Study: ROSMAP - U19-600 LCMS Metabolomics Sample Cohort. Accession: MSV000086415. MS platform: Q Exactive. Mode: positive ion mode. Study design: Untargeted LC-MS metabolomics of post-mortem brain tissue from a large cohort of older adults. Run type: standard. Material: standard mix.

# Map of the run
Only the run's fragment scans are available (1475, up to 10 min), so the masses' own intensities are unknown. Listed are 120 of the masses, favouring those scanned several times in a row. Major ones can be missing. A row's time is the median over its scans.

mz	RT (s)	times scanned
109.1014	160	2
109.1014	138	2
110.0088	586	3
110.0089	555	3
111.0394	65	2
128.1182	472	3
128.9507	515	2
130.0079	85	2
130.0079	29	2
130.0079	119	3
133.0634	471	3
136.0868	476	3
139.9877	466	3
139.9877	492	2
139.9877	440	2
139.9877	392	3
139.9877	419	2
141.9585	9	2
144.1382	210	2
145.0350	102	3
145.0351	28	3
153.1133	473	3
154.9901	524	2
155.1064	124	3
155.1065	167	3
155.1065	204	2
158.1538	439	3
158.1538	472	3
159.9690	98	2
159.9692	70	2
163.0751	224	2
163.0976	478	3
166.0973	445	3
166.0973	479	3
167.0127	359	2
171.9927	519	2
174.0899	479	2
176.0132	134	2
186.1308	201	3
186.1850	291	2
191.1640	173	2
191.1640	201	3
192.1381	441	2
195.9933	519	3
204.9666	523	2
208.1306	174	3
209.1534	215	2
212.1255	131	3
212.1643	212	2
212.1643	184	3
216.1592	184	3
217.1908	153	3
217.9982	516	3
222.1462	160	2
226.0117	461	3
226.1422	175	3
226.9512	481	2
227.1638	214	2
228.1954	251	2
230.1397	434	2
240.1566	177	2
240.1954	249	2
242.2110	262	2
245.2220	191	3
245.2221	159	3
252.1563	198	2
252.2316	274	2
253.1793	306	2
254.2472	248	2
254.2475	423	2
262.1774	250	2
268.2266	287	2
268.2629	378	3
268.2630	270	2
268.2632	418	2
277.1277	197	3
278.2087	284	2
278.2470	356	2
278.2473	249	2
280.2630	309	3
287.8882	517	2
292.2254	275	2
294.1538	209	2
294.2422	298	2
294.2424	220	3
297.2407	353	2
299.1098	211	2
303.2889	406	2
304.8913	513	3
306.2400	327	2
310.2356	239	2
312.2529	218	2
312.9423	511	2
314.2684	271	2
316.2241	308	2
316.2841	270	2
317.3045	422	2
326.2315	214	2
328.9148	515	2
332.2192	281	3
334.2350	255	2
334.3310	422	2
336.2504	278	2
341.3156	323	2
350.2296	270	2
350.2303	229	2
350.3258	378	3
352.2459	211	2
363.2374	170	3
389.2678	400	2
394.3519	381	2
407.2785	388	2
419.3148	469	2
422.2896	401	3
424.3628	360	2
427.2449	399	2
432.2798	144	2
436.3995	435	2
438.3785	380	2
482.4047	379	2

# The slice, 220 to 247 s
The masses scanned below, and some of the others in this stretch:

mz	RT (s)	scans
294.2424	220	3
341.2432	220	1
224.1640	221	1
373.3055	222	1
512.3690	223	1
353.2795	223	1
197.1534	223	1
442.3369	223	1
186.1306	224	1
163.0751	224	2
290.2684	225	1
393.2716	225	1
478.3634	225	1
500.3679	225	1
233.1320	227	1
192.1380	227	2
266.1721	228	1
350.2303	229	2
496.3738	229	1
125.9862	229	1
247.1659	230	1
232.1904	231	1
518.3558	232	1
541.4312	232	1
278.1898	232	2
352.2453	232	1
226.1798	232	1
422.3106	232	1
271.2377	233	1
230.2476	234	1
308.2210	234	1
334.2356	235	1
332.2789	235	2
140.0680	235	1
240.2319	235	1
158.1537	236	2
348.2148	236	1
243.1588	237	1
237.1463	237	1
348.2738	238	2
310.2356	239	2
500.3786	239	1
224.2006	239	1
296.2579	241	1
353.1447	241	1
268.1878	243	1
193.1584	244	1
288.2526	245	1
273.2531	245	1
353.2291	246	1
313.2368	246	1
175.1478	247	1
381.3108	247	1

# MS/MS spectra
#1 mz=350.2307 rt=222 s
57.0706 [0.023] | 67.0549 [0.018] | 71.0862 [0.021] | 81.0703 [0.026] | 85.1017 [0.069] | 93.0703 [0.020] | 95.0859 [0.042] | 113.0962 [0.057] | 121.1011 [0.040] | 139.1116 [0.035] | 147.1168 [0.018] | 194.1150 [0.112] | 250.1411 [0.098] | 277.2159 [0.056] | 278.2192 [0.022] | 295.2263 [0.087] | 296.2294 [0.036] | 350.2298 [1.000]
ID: Ion formula probably C18H33NNaO4+. A better scan would help confirm this. Estimated probability 0.78.
Peak assignments: 57.0706 C4H9+ | 67.0549 C5H7+ | 71.0862 C5H11+ | 81.0703 C6H9+ | 85.1017 C6H13+ | 93.0703 C7H9+ | 95.0859 C7H11+ | 113.0962 C7H13O+ | 121.1011 C9H13+ | 139.1116 C9H15O+ | 147.1168 C11H15+ | 194.1150 C9H17NNaO2+ (loss of C9H16O2) | 250.1411 C12H21NNaO3+ (loss of C6H12O) | 277.2159 C18H29O2+ | 295.2263 C18H31O3+ (loss of H2NNaO) | 350.2298 precursor

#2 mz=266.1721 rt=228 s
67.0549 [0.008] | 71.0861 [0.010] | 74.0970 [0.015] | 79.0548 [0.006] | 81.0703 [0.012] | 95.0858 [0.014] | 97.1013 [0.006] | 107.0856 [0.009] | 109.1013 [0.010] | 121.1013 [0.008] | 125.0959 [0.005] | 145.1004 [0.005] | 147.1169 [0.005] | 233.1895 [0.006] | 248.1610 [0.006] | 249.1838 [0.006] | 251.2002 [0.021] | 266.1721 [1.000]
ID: Likely formula C13H25NO3 ([M+Na]+, ion C13H25NNaO3+). This ion alone may not settle the call. Estimated probability 0.89.
Peak assignments: 67.0549 C5H7+ (loss of C8H18NNaO3) | 71.0861 C5H11+ (loss of C8H14NNaO3) | 74.0970 C4H12N+ (loss of C9H13NaO3) | 79.0548 C6H7+ | 81.0703 C6H9+ (loss of C7H16NNaO3) | 95.0858 C7H11+ (loss of C6H14NNaO3) | 97.1013 C7H13+ (loss of C6H12NNaO3) | 107.0856 C8H11+ | 109.1013 C8H13+ (loss of C5H12NNaO3) | 121.1013 C9H13+ | 125.0959 C8H13O+ (loss of C5H12NNaO2) | 145.1004 C11H13+ | 147.1169 C11H15+ | 266.1721 precursor

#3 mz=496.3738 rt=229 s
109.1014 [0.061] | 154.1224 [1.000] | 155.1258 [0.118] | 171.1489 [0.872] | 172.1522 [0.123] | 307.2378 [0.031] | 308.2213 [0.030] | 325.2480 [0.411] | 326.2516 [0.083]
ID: Small ions: 154.1224 C9H16NO+, 109.1014 C8H13+. Tentative formulas, best first: C27H50N3O5+ 0.47. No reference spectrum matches.

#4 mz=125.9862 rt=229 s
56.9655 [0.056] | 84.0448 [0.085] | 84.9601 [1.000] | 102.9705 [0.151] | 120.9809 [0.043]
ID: Probably not a sample metabolite as such: calcium adduct ion, CaC3H4NO2+. Estimated probability 0.65.

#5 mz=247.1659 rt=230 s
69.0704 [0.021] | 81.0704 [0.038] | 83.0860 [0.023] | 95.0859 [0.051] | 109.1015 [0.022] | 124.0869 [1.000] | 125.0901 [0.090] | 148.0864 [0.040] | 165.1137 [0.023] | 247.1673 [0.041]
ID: Ion formula C12H19N6+; adduct and structure open. Estimated probability 0.92.
Peak assignments: 95.0859 C7H11+ (loss of C5H8N6) | 124.0869 C6H10N3+ (loss of C6H9N3) | 247.1673 precursor

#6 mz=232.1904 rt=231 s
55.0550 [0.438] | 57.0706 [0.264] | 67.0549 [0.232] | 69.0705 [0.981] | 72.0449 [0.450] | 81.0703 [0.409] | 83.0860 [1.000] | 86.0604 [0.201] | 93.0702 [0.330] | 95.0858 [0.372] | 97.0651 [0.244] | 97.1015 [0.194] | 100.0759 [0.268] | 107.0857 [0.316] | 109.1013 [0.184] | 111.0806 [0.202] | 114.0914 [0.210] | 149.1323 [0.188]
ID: Likely formula C12H25NO3 ([M+H]+, ion C12H26NO3+). Estimated probability 0.81.
Peak assignments: 55.0550 C4H7+ (loss of C8H19NO3) | 57.0706 C4H9+ (loss of C8H17NO3) | 67.0549 C5H7+ | 69.0705 C5H9+ (loss of C7H17NO3) | 72.0449 C3H6NO+ (loss of C9H20O2) | 81.0703 C6H9+ | 83.0860 C6H11+ (loss of C6H15NO3) | 86.0604 C4H8NO+ (loss of C8H18O2) | 93.0702 C7H9+ | 95.0858 C7H11+ | 97.0651 C6H9O+ | 97.1015 C7H13+ (loss of C5H13NO3) | 100.0759 C5H10NO+ (loss of C7H16O2) | 107.0857 C8H11+ | 109.1013 C8H13+ | 111.0806 C7H11O+ | 114.0914 C6H12NO+ (loss of C6H14O2) | 149.1323 C11H17+

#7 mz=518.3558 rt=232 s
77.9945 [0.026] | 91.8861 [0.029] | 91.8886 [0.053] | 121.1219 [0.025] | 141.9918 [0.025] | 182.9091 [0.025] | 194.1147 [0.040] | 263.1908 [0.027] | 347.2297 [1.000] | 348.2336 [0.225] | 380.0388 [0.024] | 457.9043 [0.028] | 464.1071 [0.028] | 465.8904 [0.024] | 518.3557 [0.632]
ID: Tentative formulas, best first: C25H54NNaO6P+ 0.21. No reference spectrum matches.

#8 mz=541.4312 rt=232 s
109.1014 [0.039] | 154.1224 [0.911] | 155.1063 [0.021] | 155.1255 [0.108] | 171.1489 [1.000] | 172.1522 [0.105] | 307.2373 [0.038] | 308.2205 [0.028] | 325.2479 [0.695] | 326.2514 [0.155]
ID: Tentative formulas, best first: C29H57N4O5+ 0.46. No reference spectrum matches.

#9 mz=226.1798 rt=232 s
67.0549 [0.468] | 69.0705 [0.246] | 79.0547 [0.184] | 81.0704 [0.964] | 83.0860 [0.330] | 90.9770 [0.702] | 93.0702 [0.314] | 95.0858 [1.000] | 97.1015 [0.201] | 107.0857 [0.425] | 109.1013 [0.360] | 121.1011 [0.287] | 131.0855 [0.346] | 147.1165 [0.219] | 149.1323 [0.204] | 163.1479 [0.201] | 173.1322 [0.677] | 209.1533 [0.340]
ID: Ion formula C13H24NO2+; adduct and structure open. Estimated probability 1.00.
Peak assignments: 67.0549 C5H7+ (loss of C8H17NO2) | 69.0705 C5H9+ (loss of C8H15NO2) | 79.0547 C6H7+ (loss of C7H17NO2) | 81.0704 C6H9+ (loss of C7H15NO2) | 83.0860 C6H11+ (loss of C7H13NO2) | 93.0702 C7H9+ (loss of C6H15NO2) | 95.0858 C7H11+ (loss of C6H13NO2) | 97.1015 C7H13+ (loss of C6H11NO2) | 107.0857 C8H11+ (loss of C5H13NO2) | 109.1013 C8H13+ (loss of C5H11NO2) | 121.1011 C9H13+ (loss of C4H11NO2) | 131.0855 C10H11+ | 147.1165 C11H15+ | 149.1323 C11H17+ (loss of C2H7NO2) | 163.1479 C12H19+ (loss of CH5NO2) | 173.1322 C13H17+ (loss of 2 H2O + NH3) | 209.1533 C13H21O2+ (loss of NH3)

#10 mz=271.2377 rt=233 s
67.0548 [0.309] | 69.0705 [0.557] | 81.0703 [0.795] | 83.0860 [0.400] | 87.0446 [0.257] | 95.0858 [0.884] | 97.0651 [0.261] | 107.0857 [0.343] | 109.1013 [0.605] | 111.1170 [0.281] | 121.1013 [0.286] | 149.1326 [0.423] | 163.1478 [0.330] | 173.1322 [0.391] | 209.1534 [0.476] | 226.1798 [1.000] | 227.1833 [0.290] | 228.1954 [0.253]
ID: Neutral losses: C2H7N to 226.1798. Tentative formulas, best first: C15H31N2O2+ 0.53. The first would be C15H30N2O2 as [M+H]+. If C15H31N2O2+: peaks explained: 228.1954 C13H26NO2+, 226.1798 C13H24NO2+, 163.1478 C12H19+, 149.1326 C11H17+, 121.1013 C9H13+, 111.1170 C8H15+, 109.1013 C8H13+, 107.0857 C8H11+, 97.0651 C6H9O+, 95.0858 C7H11+, 87.0446 C4H7O2+, 83.0860 C6H11+, 81.0703 C6H9+, 69.0705 C5H9+, 67.0548 C5H7+. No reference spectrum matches. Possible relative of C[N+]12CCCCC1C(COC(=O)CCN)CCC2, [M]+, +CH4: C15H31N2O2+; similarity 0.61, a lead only.

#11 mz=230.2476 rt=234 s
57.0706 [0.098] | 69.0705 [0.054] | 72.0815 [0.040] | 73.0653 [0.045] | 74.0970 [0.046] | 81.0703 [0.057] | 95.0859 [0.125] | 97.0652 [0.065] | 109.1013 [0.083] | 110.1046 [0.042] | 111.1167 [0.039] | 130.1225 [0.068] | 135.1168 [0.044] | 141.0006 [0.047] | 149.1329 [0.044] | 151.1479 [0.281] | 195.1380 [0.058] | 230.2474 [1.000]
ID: Ion formula probably C14H32NO+. Estimated probability 0.78.
Peak assignments: 57.0706 C4H9+ (loss of C10H23NO) | 69.0705 C5H9+ | 72.0815 C4H10N+ (loss of C10H22O) | 73.0653 C4H9O+ (loss of C10H23N) | 74.0970 C4H12N+ (loss of C10H20O) | 81.0703 C6H9+ | 95.0859 C7H11+ | 109.1013 C8H13+ | 111.1167 C8H15+ | 130.1225 C7H16NO+ (loss of C7H16) | 230.2474 precursor

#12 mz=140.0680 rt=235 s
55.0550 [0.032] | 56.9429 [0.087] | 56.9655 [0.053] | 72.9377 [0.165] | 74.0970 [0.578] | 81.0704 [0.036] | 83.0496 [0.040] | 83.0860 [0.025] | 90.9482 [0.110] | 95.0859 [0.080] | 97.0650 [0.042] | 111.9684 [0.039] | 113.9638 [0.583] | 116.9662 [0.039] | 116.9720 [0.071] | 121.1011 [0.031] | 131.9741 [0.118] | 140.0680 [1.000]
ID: Ion formula probably C5H11NNaO2+. This spectrum alone may not be enough to confirm it. Much of the strong signal is not assigned to this ion.

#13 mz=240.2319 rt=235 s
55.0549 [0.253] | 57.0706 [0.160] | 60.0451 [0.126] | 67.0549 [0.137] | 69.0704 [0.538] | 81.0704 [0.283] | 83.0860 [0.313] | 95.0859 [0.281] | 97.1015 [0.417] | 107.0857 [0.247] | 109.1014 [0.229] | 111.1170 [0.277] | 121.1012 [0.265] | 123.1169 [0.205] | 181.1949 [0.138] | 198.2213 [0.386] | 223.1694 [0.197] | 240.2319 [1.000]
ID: Likely formula C15H29NO ([M+H]+, ion C15H30NO+). Estimated probability 0.72.
Peak assignments: 55.0549 C4H7+ (loss of C11H23NO) | 57.0706 C4H9+ (loss of C11H21NO) | 60.0451 C2H6NO+ (loss of C13H24) | 67.0549 C5H7+ (loss of C10H23NO) | 69.0704 C5H9+ (loss of C10H21NO) | 81.0704 C6H9+ (loss of C9H21NO) | 83.0860 C6H11+ (loss of C9H19NO) | 95.0859 C7H11+ (loss of C8H19NO) | 97.1015 C7H13+ (loss of C8H17NO) | 107.0857 C8H11+ | 109.1014 C8H13+ (loss of C7H17NO) | 111.1170 C8H15+ (loss of C7H15NO) | 121.1012 C9H13+ | 123.1169 C9H15+ (loss of C6H15NO) | 181.1949 C13H25+ (loss of C2H5NO) | 198.2213 C13H28N+ (loss of C2H2O) | 240.2319 precursor

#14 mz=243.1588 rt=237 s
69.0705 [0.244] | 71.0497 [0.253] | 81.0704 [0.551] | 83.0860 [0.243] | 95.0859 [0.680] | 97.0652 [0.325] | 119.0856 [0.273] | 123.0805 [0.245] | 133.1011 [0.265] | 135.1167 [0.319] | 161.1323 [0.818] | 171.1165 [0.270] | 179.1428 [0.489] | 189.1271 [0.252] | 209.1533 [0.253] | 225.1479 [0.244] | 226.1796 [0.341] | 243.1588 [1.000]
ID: Likely formula C13H22O4 ([M+H]+, ion C13H23O4+). Estimated probability 0.92. Likely class: Fatty Acyls.
Peak assignments: 69.0705 C5H9+ (loss of C8H14O4) | 71.0497 C4H7O+ (loss of C9H16O3) | 81.0704 C6H9+ (loss of C7H14O4) | 83.0860 C6H11+ (loss of C7H12O4) | 95.0859 C7H11+ (loss of C6H12O4) | 97.0652 C6H9O+ (loss of C7H14O3) | 119.0856 C9H11+ | 123.0805 C8H11O+ (loss of C5H12O3) | 133.1011 C10H13+ | 135.1167 C10H15+ (loss of C3H8O4) | 161.1323 C12H17+ | 171.1165 C13H15+ | 179.1428 C12H19O+ (loss of CH2O2 + H2O) | 189.1271 C13H17O+ (loss of 3 H2O) | 225.1479 C13H21O3+ (loss of H2O) | 243.1588 precursor

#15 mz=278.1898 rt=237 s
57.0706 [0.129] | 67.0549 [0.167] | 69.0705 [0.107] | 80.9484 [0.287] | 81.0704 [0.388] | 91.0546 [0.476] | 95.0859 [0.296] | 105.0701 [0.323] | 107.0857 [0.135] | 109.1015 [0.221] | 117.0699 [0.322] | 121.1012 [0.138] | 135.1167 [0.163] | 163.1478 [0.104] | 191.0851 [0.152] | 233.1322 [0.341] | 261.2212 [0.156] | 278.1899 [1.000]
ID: Ion formula C20H24N+; adduct and structure open. Estimated probability 1.00.
Peak assignments: 57.0706 C4H9+ | 67.0549 C5H7+ | 69.0705 C5H9+ | 81.0704 C6H9+ (loss of C14H15N) | 91.0546 C7H7+ (loss of C13H17N) | 95.0859 C7H11+ (loss of C13H13N) | 105.0701 C8H9+ (loss of C12H15N) | 107.0857 C8H11+ (loss of C12H13N) | 109.1015 C8H13+ (loss of C12H11N) | 117.0699 C9H9+ (loss of C11H15N) | 121.1012 C9H13+ (loss of C11H11N) | 135.1167 C10H15+ (loss of C10H9N) | 163.1478 C12H19+ (loss of C8H5N) | 191.0851 C15H11+ (loss of C5H13N) | 233.1322 C18H17+ (loss of C2H7N) | 278.1899 precursor

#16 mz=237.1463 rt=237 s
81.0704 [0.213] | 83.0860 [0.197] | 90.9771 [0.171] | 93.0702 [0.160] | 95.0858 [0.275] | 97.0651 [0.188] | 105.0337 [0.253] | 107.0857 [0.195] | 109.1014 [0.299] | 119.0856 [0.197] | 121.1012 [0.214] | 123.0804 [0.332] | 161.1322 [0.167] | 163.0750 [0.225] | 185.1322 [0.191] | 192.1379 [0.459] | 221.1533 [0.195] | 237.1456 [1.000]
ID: Ion formula probably C12H22NaO3+. This spectrum alone may not be enough to confirm it. Estimated probability 0.77.
Peak assignments: 81.0704 C6H9+ (loss of C6H13NaO3) | 83.0860 C6H11+ (loss of C6H11NaO3) | 93.0702 C7H9+ | 95.0858 C7H11+ (loss of C5H11NaO3) | 97.0651 C6H9O+ (loss of C6H13NaO2) | 107.0857 C8H11+ | 109.1014 C8H13+ (loss of C4H9NaO3) | 119.0856 C9H11+ | 121.1012 C9H13+ | 123.0804 C8H11O+ | 161.1322 C12H17+ | 237.1456 precursor

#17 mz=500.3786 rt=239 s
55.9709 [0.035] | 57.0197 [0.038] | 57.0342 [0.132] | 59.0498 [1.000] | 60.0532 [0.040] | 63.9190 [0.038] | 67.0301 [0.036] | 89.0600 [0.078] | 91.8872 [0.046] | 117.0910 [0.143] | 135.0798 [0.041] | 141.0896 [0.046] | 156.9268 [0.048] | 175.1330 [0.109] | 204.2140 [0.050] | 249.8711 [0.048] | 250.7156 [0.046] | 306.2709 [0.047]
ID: [M+NH4]+ of C24H50O9, probably PPG (8), CC(O)COC(C)COC(C)COC(C)COC(C)COC(C)COC(C)COC(C)CO. A better scan would help confirm this. Estimated probability 0.73.
Peak assignments: 57.0342 C3H5O+ | 59.0498 C3H7O+ | 89.0600 C4H9O2+ | 117.0910 C6H13O2+ | 135.0798 C9H11O+ | 175.1330 C9H19O3+
Chance of each structure for C24H50O9 [M+NH4]+: PPG (8), CC(O)COC(C)COC(C)COC(C)COC(C)COC(C)COC(C)COC(C)CO (0.73) | other (0.27)

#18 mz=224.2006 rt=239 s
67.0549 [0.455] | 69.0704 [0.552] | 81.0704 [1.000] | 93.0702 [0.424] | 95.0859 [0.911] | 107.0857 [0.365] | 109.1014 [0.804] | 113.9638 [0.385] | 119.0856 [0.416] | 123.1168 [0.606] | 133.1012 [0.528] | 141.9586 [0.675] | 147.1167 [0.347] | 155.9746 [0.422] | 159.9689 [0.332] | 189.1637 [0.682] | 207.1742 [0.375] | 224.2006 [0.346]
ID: Ion formula C14H26NO+; adduct and structure open. Estimated probability 0.98.
Peak assignments: 67.0549 C5H7+ (loss of C9H19NO) | 69.0704 C5H9+ (loss of C9H17NO) | 81.0704 C6H9+ (loss of C8H17NO) | 93.0702 C7H9+ (loss of C7H17NO) | 95.0859 C7H11+ (loss of C7H15NO) | 107.0857 C8H11+ (loss of C6H15NO) | 109.1014 C8H13+ (loss of C6H13NO) | 119.0856 C9H11+ | 123.1168 C9H15+ (loss of C5H11NO) | 147.1167 C11H15+ | 189.1637 C14H21+ (loss of H2O + NH3) | 207.1742 C14H23O+ (loss of NH3) | 224.2006 precursor

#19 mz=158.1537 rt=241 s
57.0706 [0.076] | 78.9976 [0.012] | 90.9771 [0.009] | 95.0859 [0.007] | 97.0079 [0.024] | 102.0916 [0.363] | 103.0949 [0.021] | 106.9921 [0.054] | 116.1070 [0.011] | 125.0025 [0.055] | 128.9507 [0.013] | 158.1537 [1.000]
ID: Ion formula C9H20NO+; adduct and structure open. Estimated probability 1.00.
Peak assignments: 57.0706 C4H9+ (loss of C5H11NO) | 102.0916 C5H12NO+ (loss of C4H8) | 158.1537 precursor

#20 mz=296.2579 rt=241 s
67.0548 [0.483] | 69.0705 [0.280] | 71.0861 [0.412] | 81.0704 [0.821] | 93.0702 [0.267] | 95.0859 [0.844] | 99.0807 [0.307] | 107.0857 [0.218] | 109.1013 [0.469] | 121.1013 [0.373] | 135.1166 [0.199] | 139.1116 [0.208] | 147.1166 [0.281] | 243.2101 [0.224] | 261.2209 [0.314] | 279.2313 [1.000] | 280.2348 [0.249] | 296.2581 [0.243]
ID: Ion formula C18H34NO2+; adduct and structure open. Estimated probability 0.99.
Peak assignments: 67.0548 C5H7+ | 69.0705 C5H9+ | 71.0861 C5H11+ | 81.0704 C6H9+ | 93.0702 C7H9+ | 95.0859 C7H11+ | 99.0807 C6H11O+ (loss of C12H23NO) | 107.0857 C8H11+ (loss of C10H23NO2) | 109.1013 C8H13+ (loss of C10H21NO2) | 121.1013 C9H13+ (loss of C9H21NO2) | 135.1166 C10H15+ (loss of C8H19NO2) | 139.1116 C9H15O+ (loss of C9H19NO) | 147.1166 C11H15+ | 243.2101 C18H27+ (loss of 2 H2O + NH3) | 261.2209 C18H29O+ (loss of H2O + NH3) | 279.2313 C18H31O2+ (loss of NH3) | 296.2581 precursor

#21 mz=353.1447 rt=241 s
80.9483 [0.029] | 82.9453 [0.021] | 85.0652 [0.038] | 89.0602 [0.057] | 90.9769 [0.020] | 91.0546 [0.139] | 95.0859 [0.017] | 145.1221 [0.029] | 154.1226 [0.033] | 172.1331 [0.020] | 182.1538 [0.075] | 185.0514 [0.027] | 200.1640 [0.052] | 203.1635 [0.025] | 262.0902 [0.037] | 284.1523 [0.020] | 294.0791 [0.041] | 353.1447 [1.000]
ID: Small ions: 172.1331 C9H18NO2+, 154.1226 C9H16NO+, 145.1221 C8H17O2+, 95.0859 C7H11+, 91.0546 C7H7+, 89.0602 C4H9O2+, 85.0652 C5H9O+. Tentative formulas, best first: C15H21N4O6+ 0.26. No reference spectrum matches.

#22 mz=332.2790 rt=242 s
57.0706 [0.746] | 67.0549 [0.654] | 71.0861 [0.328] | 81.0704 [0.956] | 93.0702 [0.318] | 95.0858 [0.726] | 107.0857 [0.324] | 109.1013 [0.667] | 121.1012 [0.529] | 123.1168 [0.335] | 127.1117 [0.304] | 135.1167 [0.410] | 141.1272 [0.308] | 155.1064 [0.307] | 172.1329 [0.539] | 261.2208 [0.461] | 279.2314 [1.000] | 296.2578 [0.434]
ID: Ion formula C18H38NO4+; adduct and structure open. Estimated probability 1.00.
Peak assignments: 57.0706 C4H9+ | 67.0549 C5H7+ | 71.0861 C5H11+ | 81.0704 C6H9+ | 93.0702 C7H9+ | 95.0858 C7H11+ | 107.0857 C8H11+ | 109.1013 C8H13+ | 121.1012 C9H13+ | 123.1168 C9H15+ | 127.1117 C8H15O+ | 135.1167 C10H15+ | 141.1272 C9H17O+ (loss of C9H21NO3) | 155.1064 C9H15O2+ | 172.1329 C9H18NO2+ (loss of C9H20O2) | 261.2208 C18H29O+ | 279.2314 C18H31O2+ (loss of 2 H2O + NH3) | 296.2578 C18H34NO2+ (loss of 2 H2O)

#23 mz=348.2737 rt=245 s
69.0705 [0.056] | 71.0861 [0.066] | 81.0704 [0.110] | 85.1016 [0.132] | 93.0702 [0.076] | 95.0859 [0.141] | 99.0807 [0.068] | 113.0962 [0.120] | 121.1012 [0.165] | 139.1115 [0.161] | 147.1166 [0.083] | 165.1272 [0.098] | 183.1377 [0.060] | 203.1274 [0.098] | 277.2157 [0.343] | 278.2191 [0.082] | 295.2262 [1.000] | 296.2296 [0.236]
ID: A weak lead: FA 18:1;O3, C18H34O5, [M+NH4]+. Estimated probability 0.57.
Peak assignments: 69.0705 C5H9+ | 71.0861 C5H11+ | 81.0704 C6H9+ | 85.1016 C6H13+ | 93.0702 C7H9+ | 95.0859 C7H11+ | 99.0807 C6H11O+ | 113.0962 C7H13O+ | 121.1012 C9H13+ | 139.1115 C9H15O+ | 147.1166 C11H15+ | 165.1272 C11H17O+ | 183.1377 C11H19O2+ | 203.1274 C10H19O4+ (loss of C8H19NO) | 277.2157 C18H29O2+ | 295.2262 C18H31O3+ (loss of 2 H2O + NH3)

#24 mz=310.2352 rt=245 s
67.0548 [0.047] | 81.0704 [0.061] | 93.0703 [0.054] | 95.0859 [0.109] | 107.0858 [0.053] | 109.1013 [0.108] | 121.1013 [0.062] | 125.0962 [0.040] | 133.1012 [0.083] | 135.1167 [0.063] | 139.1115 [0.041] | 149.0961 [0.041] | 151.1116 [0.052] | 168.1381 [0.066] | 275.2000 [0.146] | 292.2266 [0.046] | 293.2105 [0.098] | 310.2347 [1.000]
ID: Ion formula C16H33NNaO3+; adduct and structure open. This ion alone may not settle the call. Estimated probability 0.97.
Peak assignments: 67.0548 C5H7+ | 81.0704 C6H9+ | 93.0703 C7H9+ | 95.0859 C7H11+ | 107.0858 C8H11+ | 109.1013 C8H13+ | 121.1013 C9H13+ | 125.0962 C8H13O+ | 133.1012 C10H13+ | 135.1167 C10H15+ | 139.1115 C9H15O+ | 149.0961 C10H13O+ | 151.1116 C10H15O+ | 168.1381 C10H18NO+ | 310.2347 precursor

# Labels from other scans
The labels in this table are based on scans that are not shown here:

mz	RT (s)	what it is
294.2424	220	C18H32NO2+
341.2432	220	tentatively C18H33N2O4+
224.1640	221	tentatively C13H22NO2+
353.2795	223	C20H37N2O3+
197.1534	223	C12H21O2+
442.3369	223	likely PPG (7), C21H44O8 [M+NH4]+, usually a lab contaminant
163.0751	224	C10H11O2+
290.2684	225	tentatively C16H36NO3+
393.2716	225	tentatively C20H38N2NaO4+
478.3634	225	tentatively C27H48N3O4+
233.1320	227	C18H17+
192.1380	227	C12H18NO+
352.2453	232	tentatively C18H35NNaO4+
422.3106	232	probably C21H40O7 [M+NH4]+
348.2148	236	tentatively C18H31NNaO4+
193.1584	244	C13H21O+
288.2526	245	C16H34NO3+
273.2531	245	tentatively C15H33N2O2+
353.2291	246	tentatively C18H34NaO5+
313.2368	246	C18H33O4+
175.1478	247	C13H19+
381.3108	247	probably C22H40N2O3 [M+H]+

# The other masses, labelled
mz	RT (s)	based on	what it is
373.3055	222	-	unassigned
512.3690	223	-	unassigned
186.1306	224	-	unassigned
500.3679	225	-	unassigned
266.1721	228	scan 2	probably C13H25NO3 [M+Na]+
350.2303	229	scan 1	tentatively C18H33NNaO4+
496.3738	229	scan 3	unassigned
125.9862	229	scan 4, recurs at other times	probably a calcium adduct ion (perhaps background, or a peak's tail)
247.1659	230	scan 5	C12H19N6+
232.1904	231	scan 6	probably C12H25NO3 [M+H]+
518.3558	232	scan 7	unassigned
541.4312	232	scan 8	unassigned
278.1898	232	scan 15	C20H24N+
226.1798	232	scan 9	C13H24NO2+
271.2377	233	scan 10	unassigned
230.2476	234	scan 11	tentatively C14H32NO+
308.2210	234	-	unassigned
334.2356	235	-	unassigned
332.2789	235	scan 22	C18H38NO4+
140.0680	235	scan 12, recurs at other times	tentatively C5H11NNaO2+ (the spectrum may be mixed) (perhaps background, or a peak's tail)
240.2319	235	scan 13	probably C15H29NO [M+H]+
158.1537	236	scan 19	C9H20NO+
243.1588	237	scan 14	probably C13H22O4 [M+H]+
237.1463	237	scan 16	tentatively C12H22NaO3+
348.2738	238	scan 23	tentatively FA 18:1;O3, C18H34O5 [M+NH4]+
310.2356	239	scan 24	probably C16H33NNaO3+
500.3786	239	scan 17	likely PPG (8), C24H50O9 [M+NH4]+, usually a lab contaminant
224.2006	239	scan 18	C14H26NO+
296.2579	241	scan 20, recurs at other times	C18H34NO2+ (perhaps background, or a peak's tail)
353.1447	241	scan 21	unassigned
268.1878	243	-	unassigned